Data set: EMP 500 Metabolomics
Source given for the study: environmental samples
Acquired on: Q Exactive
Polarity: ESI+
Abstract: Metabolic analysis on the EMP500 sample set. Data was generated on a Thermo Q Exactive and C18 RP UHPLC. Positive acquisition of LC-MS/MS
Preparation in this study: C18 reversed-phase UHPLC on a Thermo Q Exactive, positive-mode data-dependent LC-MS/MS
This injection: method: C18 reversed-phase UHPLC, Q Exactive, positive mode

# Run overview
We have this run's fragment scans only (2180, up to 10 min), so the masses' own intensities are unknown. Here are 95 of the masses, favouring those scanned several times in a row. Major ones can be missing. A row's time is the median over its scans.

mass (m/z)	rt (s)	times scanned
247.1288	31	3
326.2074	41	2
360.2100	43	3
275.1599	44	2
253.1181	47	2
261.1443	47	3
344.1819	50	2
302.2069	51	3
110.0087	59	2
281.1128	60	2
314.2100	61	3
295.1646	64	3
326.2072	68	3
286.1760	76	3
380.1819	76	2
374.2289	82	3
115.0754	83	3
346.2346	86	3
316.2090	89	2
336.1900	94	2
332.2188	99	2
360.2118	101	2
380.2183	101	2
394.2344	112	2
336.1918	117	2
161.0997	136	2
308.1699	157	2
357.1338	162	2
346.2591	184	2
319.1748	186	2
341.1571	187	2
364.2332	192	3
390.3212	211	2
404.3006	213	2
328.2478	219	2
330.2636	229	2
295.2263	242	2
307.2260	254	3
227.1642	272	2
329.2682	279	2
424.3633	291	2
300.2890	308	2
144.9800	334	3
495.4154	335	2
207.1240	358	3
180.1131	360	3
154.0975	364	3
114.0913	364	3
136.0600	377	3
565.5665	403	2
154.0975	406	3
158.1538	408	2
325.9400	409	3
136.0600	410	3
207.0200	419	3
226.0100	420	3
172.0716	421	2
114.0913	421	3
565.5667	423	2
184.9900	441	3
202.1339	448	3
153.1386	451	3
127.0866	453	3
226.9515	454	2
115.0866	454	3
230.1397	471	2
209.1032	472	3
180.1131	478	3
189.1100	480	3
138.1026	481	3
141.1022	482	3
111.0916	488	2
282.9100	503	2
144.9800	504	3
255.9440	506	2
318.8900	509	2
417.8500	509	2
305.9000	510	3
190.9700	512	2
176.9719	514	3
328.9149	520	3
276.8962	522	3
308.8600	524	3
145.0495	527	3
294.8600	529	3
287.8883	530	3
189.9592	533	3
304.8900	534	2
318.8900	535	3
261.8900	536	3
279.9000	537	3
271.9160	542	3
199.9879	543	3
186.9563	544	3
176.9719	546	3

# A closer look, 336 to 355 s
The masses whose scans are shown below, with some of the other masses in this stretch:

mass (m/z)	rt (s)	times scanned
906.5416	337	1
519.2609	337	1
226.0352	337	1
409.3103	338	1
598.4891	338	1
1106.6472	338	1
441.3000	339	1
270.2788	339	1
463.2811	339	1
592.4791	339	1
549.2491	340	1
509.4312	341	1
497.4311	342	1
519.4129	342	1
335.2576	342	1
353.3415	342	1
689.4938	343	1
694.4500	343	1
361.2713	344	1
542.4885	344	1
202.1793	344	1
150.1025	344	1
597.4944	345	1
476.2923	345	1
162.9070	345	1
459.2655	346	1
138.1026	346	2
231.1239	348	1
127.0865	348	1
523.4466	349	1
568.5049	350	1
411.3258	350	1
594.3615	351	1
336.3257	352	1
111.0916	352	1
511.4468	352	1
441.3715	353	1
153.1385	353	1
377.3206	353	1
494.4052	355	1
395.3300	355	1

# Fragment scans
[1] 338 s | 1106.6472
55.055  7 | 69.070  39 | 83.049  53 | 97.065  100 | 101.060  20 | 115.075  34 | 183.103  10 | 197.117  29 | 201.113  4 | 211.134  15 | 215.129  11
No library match. No confident formula. By mass alone: 69.070 C5H9+, 55.055 C4H7+.

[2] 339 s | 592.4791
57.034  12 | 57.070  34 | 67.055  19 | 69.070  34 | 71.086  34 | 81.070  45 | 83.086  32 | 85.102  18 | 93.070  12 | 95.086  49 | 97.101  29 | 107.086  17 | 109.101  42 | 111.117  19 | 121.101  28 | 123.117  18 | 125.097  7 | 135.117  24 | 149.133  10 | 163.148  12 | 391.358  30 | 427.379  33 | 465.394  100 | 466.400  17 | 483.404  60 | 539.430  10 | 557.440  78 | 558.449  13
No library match. Tentative formulas, best first: C32H66NO8+ 0.73. The first would be C32H62O8 as [M+NH4]+. Under C32H66NO8+: peaks explained: 557.440 C32H61O7+, 539.430 C32H59O6+, 483.404 C29H55O5+, 465.394 C29H53O4+, 427.379 C26H51O4+, 163.148 C12H19+, 149.133 C11H17+, 135.117 C10H15+, 125.097 C8H13O+, 123.117 C9H15+, 121.101 C9H13+, 111.117 C8H15+, 109.101 C8H13+, 107.086 C8H11+, 97.101 C7H13+, 95.086 C7H11+, 93.070 C7H9+, 85.102 C6H13+, 83.086 C6H11+, 81.070 C6H9+, 71.086 C5H11+, 69.070 C5H9+, 67.055 C5H7+, 57.070 C4H9+, 57.034 C3H5O+.

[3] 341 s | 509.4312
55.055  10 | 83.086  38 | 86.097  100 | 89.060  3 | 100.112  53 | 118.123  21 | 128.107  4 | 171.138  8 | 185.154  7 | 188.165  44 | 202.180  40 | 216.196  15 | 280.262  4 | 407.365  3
Tentative composition C30H57N2O4+. Confidence 0.86. Class: Carboxylic acids and derivatives.
Annotated peaks: 216.196: C12H26NO2+ | 202.180: C11H24NO2+ | 188.165: C10H22NO2+ | 185.154: C11H21O2+ | 171.138: C10H19O2+ | 118.123: C6H16NO+ | 100.112: C6H14N+ | 86.097: C5H12N+ | 83.086: C6H11+ | 55.055: C4H7+

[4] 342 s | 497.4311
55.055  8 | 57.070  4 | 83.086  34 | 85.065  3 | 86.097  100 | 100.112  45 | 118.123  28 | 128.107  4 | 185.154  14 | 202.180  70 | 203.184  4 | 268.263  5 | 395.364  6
C29H57N2O4+; most likely C29H56N2O4 as [M+H]+. No structure assigned. Confidence 0.98.
Annotated peaks: 395.364: C24H47N2O2+ loss of C5H10O2 | 268.263: C17H34NO+ | 202.180: C11H24NO2+ | 185.154: C11H21O2+ | 118.123: C6H16NO+ | 100.112: C6H14N+ | 86.097: C5H12N+ | 83.086: C6H11+ | 55.055: C4H7+

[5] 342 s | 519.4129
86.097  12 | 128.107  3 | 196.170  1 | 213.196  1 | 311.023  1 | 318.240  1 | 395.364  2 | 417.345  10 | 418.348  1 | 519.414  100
Elutes with scan 4, and together they fit one molecule, C29H56N2O4, as [M+H]+ there and [M+Na]+ here. Going by this scan only: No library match. Tentative formulas, best first: C31H55N2O4+ 0.20. By mass alone: 86.097 C5H12N+. Often a marker: 86.097 (leucine or isoleucine immonium); isomers are possible.

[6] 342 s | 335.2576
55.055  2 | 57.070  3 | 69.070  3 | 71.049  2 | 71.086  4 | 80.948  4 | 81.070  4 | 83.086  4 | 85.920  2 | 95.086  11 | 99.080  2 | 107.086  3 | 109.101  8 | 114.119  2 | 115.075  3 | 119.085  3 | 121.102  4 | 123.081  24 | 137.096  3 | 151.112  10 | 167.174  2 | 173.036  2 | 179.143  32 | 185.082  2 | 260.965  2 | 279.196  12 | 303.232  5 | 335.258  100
The ion is C21H35O3+. Confidence 1.00.
Annotated peaks: 335.258: precursor | 303.232: C20H31O2+ loss of CH4O | 279.196: C17H27O3+ loss of C4H8 | 179.143: C12H19O+ loss of C9H16O2 | 151.112: C10H15O+ loss of C11H20O2 | 137.096: C9H13O+ loss of C12H22O2 | 123.081: C8H11O+ | 121.102: C9H13+ | 119.085: C9H11+ | 115.075: C6H11O2+ | 109.101: C8H13+ | 107.086: C8H11+ | 99.080: C6H11O+ | 95.086: C7H11+ | 83.086: C6H11+ | 81.070: C6H9+ | 71.086: C5H11+ | 71.049: C4H7O+ | 69.070: C5H9+ | 57.070: C4H9+ | 55.055: C4H7+

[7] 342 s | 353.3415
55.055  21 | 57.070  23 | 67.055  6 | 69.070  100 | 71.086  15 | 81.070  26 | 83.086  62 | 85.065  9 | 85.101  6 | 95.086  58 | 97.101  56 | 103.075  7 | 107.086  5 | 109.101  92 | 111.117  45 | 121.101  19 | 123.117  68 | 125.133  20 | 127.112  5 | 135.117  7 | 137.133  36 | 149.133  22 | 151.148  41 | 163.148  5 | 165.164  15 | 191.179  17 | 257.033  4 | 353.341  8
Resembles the [M+H]+ spectrum of FA 22:1 (m/z 339.3258); the precursor differs by +CH2. Ion C23H45O2+, neutral C23H44O2. Reads as one more CH2 (methylated form or homolog). The formula is firmer than the structure.
Annotated peaks: 353.341: precursor | 191.179: C14H23+ | 165.164: C12H21+ loss of C11H24O2 | 163.148: C12H19+ | 151.148: C11H19+ | 149.133: C11H17+ | 137.133: C10H17+ | 135.117: C10H15+ | 127.112: C8H15O+ | 125.133: C9H17+ | 123.117: C9H15+ | 121.101: C9H13+ | 111.117: C8H15+ | 109.101: C8H13+ | 107.086: C8H11+ | 97.101: C7H13+ | 95.086: C7H11+ | 85.101: C6H13+ | 85.065: C5H9O+ | 83.086: C6H11+ | 81.070: C6H9+ | 71.086: C5H11+ | 69.070: C5H9+ | 67.055: C5H7+ | 57.070: C4H9+ | 55.055: C4H7+

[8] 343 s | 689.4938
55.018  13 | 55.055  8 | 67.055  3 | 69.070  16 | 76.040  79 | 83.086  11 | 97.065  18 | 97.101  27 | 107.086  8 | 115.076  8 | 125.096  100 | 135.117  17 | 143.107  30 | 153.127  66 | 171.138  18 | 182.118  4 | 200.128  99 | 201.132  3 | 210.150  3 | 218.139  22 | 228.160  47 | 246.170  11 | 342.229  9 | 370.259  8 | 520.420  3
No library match. Tentative formulas, best first: C36H69N2O10+ 0.09. By mass alone: 135.117 C10H15+, 115.076 C6H11O2+, 107.086 C8H11+, 97.101 C7H13+, 83.086 C6H11+, 76.040 C2H6NO2+, 69.070 C5H9+, 55.055 C4H7+, 55.018 C3H3O+.

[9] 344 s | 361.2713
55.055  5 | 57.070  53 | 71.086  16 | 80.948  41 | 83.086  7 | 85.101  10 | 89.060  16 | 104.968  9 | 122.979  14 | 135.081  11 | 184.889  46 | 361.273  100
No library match. No confident formula. By mass alone: 89.060 C4H9O2+, 85.101 C6H13+, 83.086 C6H11+, 71.086 C5H11+, 57.070 C4H9+, 55.055 C4H7+. Often a marker: 89.060 (polyethylene glycol unit); isomers are possible.

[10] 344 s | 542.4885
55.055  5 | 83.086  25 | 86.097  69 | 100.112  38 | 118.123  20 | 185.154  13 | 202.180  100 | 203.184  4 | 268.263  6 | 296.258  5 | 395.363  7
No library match. Tentative formulas, best first: C31H64N3O4+ 0.20. By mass alone: 118.123 C6H16NO+, 100.112 C6H14N+, 86.097 C5H12N+, 83.086 C6H11+, 55.055 C4H7+. Often a marker: 86.097 (leucine or isoleucine immonium); isomers are possible.

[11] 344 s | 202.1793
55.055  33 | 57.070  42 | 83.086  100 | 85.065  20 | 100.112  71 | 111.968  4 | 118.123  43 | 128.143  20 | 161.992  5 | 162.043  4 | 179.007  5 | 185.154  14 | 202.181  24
C11H24NO2+; most likely C11H23NO2 as [M+H]+. No structure assigned. Confidence 0.98.
Annotated peaks: 202.181: precursor | 185.154: C11H21O2+ loss of NH3 | 128.143: C8H18N+ loss of C3H6O2 | 118.123: C6H16NO+ loss of C5H8O | 100.112: C6H14N+ loss of C5H10O2 | 85.065: C5H9O+ loss of C6H15NO | 83.086: C6H11+ loss of C5H13NO2 | 57.070: C4H9+ loss of C7H15NO2 | 55.055: C4H7+ loss of C7H17NO2

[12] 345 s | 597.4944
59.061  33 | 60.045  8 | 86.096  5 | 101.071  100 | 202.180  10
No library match. Tentative formulas, best first: C33H65N4O5+ 0.15. By mass alone: 101.071 C4H9N2O+, 60.045 C2H6NO+, 59.061 C2H7N2+.

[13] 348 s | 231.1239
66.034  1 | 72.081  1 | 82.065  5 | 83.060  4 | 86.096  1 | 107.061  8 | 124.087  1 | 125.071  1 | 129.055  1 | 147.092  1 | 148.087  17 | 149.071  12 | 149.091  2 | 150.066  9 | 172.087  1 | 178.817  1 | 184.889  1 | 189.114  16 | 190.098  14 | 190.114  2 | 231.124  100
The ion is C12H15N4O+. Confidence 1.00.
Annotated peaks: 231.124: precursor | 190.098: C10H12N3O+ loss of C2H3N | 189.114: C10H13N4+ loss of C2H2O | 172.087: C10H10N3+ loss of C2H5NO | 150.066: C7H8N3O+ loss of C5H7N | 149.071: C8H9N2O+ loss of C4H6N2 | 148.087: C8H10N3+ loss of C4H5NO | 147.092: C9H11N2+ loss of C3H4N2O | 125.071: C6H9N2O+ loss of C6H6N2 | 124.087: C6H10N3+ loss of C6H5NO | 107.061: C6H7N2+ loss of C6H8N2O | 83.060: C4H7N2+ loss of C8H8N2O | 82.065: C5H8N+ loss of C7H7N3O | 72.081: C4H10N+ loss of C8H5N3O | 66.034: C4H4N+ loss of C8H11N3O

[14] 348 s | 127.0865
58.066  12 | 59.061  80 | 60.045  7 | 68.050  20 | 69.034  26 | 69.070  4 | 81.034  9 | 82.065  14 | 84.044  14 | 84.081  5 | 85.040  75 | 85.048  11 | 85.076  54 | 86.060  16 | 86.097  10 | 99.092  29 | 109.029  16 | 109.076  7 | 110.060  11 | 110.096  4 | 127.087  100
C6H11N2O+; most likely C6H10N2O as [M+H]+. No structure assigned. Confidence 0.91.
Annotated peaks: 127.087: precursor | 110.060: C6H8NO+ loss of NH3 | 109.076: C6H9N2+ loss of H2O | 99.092: C5H11N2+ loss of CO | 86.060: C4H8NO+ loss of C2H3N | 85.076: C4H9N2+ loss of C2H2O | 85.040: C3H5N2O+ loss of C3H6 | 84.081: C5H10N+ loss of HNCO | 84.044: C4H6NO+ loss of C2H5N | 82.065: C5H8N+ loss of CH3NO | 81.034: C5H5O+ loss of CH6N2 | 69.070: C5H9+ loss of CH2N2O | 69.034: C4H5O+ loss of C2H6N2 | 68.050: C4H6N+ loss of C2H5NO | 60.045: C2H6NO+ loss of C4H5N | 59.061: C2H7N2+ loss of C4H4O | 58.066: C3H8N+ loss of C3H3NO
Candidates for C6H10N2O [M+H]+, with the chance of each: 0.27 2,4-dimethyl-4,5-dihydro-1H-pyrimidin-6-one, CC1=NC(C)CC(=O)N1 | 0.06 2-methyl-1,4,5,6-tetrahydro-1,3-diazepin-7-one, CC1=NCCCC(=O)N1 | 0.67 other

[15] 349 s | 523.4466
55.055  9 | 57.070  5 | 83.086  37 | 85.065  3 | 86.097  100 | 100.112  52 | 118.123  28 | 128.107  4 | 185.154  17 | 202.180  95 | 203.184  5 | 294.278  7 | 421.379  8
Tentative composition C31H59N2O4+. Confidence 0.60.
Annotated peaks: 421.379: C26H49N2O2+ loss of C5H10O2 | 294.278: C19H36NO+ | 202.180: C11H24NO2+ | 185.154: C11H21O2+ | 118.123: C6H16NO+ | 100.112: C6H14N+ | 86.097: C5H12N+ | 83.086: C6H11+ | 57.070: C4H9+ | 55.055: C4H7+

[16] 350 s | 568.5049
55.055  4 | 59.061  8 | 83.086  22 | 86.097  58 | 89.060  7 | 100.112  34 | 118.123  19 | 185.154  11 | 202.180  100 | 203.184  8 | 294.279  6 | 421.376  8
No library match. Tentative formulas, best first: C33H66N3O4+ 0.15. By mass alone: 118.123 C6H16NO+, 100.112 C6H14N+, 89.060 C4H9O2+, 86.097 C5H12N+, 83.086 C6H11+, 59.061 C2H7N2+. Often a marker: 86.097 (leucine or isoleucine immonium); isomers are possible.

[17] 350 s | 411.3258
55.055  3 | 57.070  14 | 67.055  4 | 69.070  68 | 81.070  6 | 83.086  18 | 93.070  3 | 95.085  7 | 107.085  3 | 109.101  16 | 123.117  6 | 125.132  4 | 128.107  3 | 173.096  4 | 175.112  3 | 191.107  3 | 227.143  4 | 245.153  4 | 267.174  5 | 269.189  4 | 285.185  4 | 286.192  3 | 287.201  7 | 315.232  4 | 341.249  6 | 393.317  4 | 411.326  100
C28H43O2+; most likely C28H42O2 as [M+H]+. No structure assigned. Confidence 0.77.
Annotated peaks: 411.326: precursor | 393.317: C28H41O+ loss of H2O | 341.249: C23H33O2+ loss of C5H10 | 315.232: C21H31O2+ loss of C7H12 | 287.201: C19H27O2+ loss of C9H16 | 285.185: C19H25O2+ loss of C9H18 | 269.189: C19H25O+ loss of C9H18O | 267.174: C19H23O+ loss of C9H20O | 245.153: C16H21O2+ loss of C12H22 | 227.143: C16H19O+ loss of C12H24O | 191.107: C12H15O2+ | 175.112: C12H15O+ | 173.096: C12H13O+ | 125.132: C9H17+ | 123.117: C9H15+ | 109.101: C8H13+ | 107.085: C8H11+ | 95.085: C7H11+ | 93.070: C7H9+ | 83.086: C6H11+ | 81.070: C6H9+ | 69.070: C5H9+ | 67.055: C5H7+ | 57.070: C4H9+ | 55.055: C4H7+
Candidates for C28H42O2 [M+H]+, with the chance of each: 0.08 cyathisterone, CC(C)C(C)C=CC(C)C1CCC2C3=CC(=O)C4CC(=O)CCC4(C)C3CCC21C | 0.04 CC(C)C(C)C=CC(C)C1CCC2C3=CC=C4CC(O)CCC4(C)C3C(=O)CC21C | 0.88 other

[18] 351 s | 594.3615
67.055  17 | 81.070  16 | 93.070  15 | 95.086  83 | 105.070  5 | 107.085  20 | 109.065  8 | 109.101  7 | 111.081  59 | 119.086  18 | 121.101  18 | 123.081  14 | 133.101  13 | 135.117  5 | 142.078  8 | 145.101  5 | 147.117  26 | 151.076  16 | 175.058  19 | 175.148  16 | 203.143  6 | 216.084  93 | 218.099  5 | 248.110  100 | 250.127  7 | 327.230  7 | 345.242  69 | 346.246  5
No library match. No confident formula. By mass alone: 147.117 C11H15+, 135.117 C10H15+, 133.101 C10H13+, 123.081 C8H11O+, 121.101 C9H13+, 119.086 C9H11+, 109.101 C8H13+, 107.085 C8H11+, 95.086 C7H11+, 93.070 C7H9+, 81.070 C6H9+, 67.055 C5H7+.

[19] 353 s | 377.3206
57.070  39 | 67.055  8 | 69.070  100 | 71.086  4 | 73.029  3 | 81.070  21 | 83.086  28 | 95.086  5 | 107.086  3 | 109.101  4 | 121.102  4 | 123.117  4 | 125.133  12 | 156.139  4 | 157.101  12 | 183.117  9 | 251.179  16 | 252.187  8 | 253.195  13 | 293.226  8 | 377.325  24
The ion is C28H41+. Confidence 1.00. Class: Steroids and steroid derivatives.
Annotated peaks: 377.325: precursor | 293.226: C22H29+ loss of C6H12 | 253.195: C19H25+ loss of C9H16 | 251.179: C19H23+ loss of C9H18 | 183.117: C14H15+ loss of C14H26 | 157.101: C12H13+ | 125.133: C9H17+ | 123.117: C9H15+ | 121.102: C9H13+ | 109.101: C8H13+ | 95.086: C7H11+ | 83.086: C6H11+ | 81.070: C6H9+ | 69.070: C5H9+ | 67.055: C5H7+ | 57.070: C4H9+

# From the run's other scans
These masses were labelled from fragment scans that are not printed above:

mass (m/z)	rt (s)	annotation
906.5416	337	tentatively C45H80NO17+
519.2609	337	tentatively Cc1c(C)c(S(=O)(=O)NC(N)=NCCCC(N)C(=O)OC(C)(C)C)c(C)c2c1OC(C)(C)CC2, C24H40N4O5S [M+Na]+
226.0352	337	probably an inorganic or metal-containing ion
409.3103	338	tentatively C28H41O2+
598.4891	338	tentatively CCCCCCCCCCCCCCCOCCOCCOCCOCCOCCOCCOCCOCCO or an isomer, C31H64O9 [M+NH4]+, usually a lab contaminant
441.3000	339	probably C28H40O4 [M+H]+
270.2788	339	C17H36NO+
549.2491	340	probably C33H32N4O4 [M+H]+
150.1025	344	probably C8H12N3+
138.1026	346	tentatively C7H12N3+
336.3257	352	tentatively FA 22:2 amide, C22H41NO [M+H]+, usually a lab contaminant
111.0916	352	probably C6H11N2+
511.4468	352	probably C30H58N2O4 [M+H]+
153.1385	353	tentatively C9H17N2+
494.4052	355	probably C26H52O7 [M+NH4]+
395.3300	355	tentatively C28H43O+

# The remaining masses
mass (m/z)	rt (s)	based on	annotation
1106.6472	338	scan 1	unassigned
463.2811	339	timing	probably [M+Na]+ of the molecule that gives 441.3000 (C28H40O4)
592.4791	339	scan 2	unassigned
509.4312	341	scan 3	tentatively C30H57N2O4+
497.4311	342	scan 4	probably C29H56N2O4 [M+H]+
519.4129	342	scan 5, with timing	probably [M+Na]+ of the molecule that gives 497.4311 (C29H56N2O4)
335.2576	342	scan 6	C21H35O3+
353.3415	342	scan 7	probably C23H44O2 [M+H]+
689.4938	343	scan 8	unassigned
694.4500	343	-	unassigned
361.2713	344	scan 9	unassigned
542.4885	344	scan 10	unassigned
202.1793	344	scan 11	probably C11H23NO2 [M+H]+
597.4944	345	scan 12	unassigned
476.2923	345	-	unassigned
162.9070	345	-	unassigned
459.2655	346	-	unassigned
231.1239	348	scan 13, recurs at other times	C12H15N4O+ (perhaps background, or a peak's tail)
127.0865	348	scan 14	probably C6H10N2O [M+H]+
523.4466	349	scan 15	tentatively C31H59N2O4+
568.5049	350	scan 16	unassigned
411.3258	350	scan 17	probably C28H42O2 [M+H]+
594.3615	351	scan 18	unassigned
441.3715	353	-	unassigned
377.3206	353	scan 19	C28H41+

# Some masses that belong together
- At 339 s, 2 masses probably come from one molecule, C28H40O4: 441.3000 [M+H]+ and 463.2811 [M+Na]+.
- At 342 s, 2 masses probably come from one molecule, C29H56N2O4: 497.4311 [M+H]+ and 519.4129 [M+Na]+.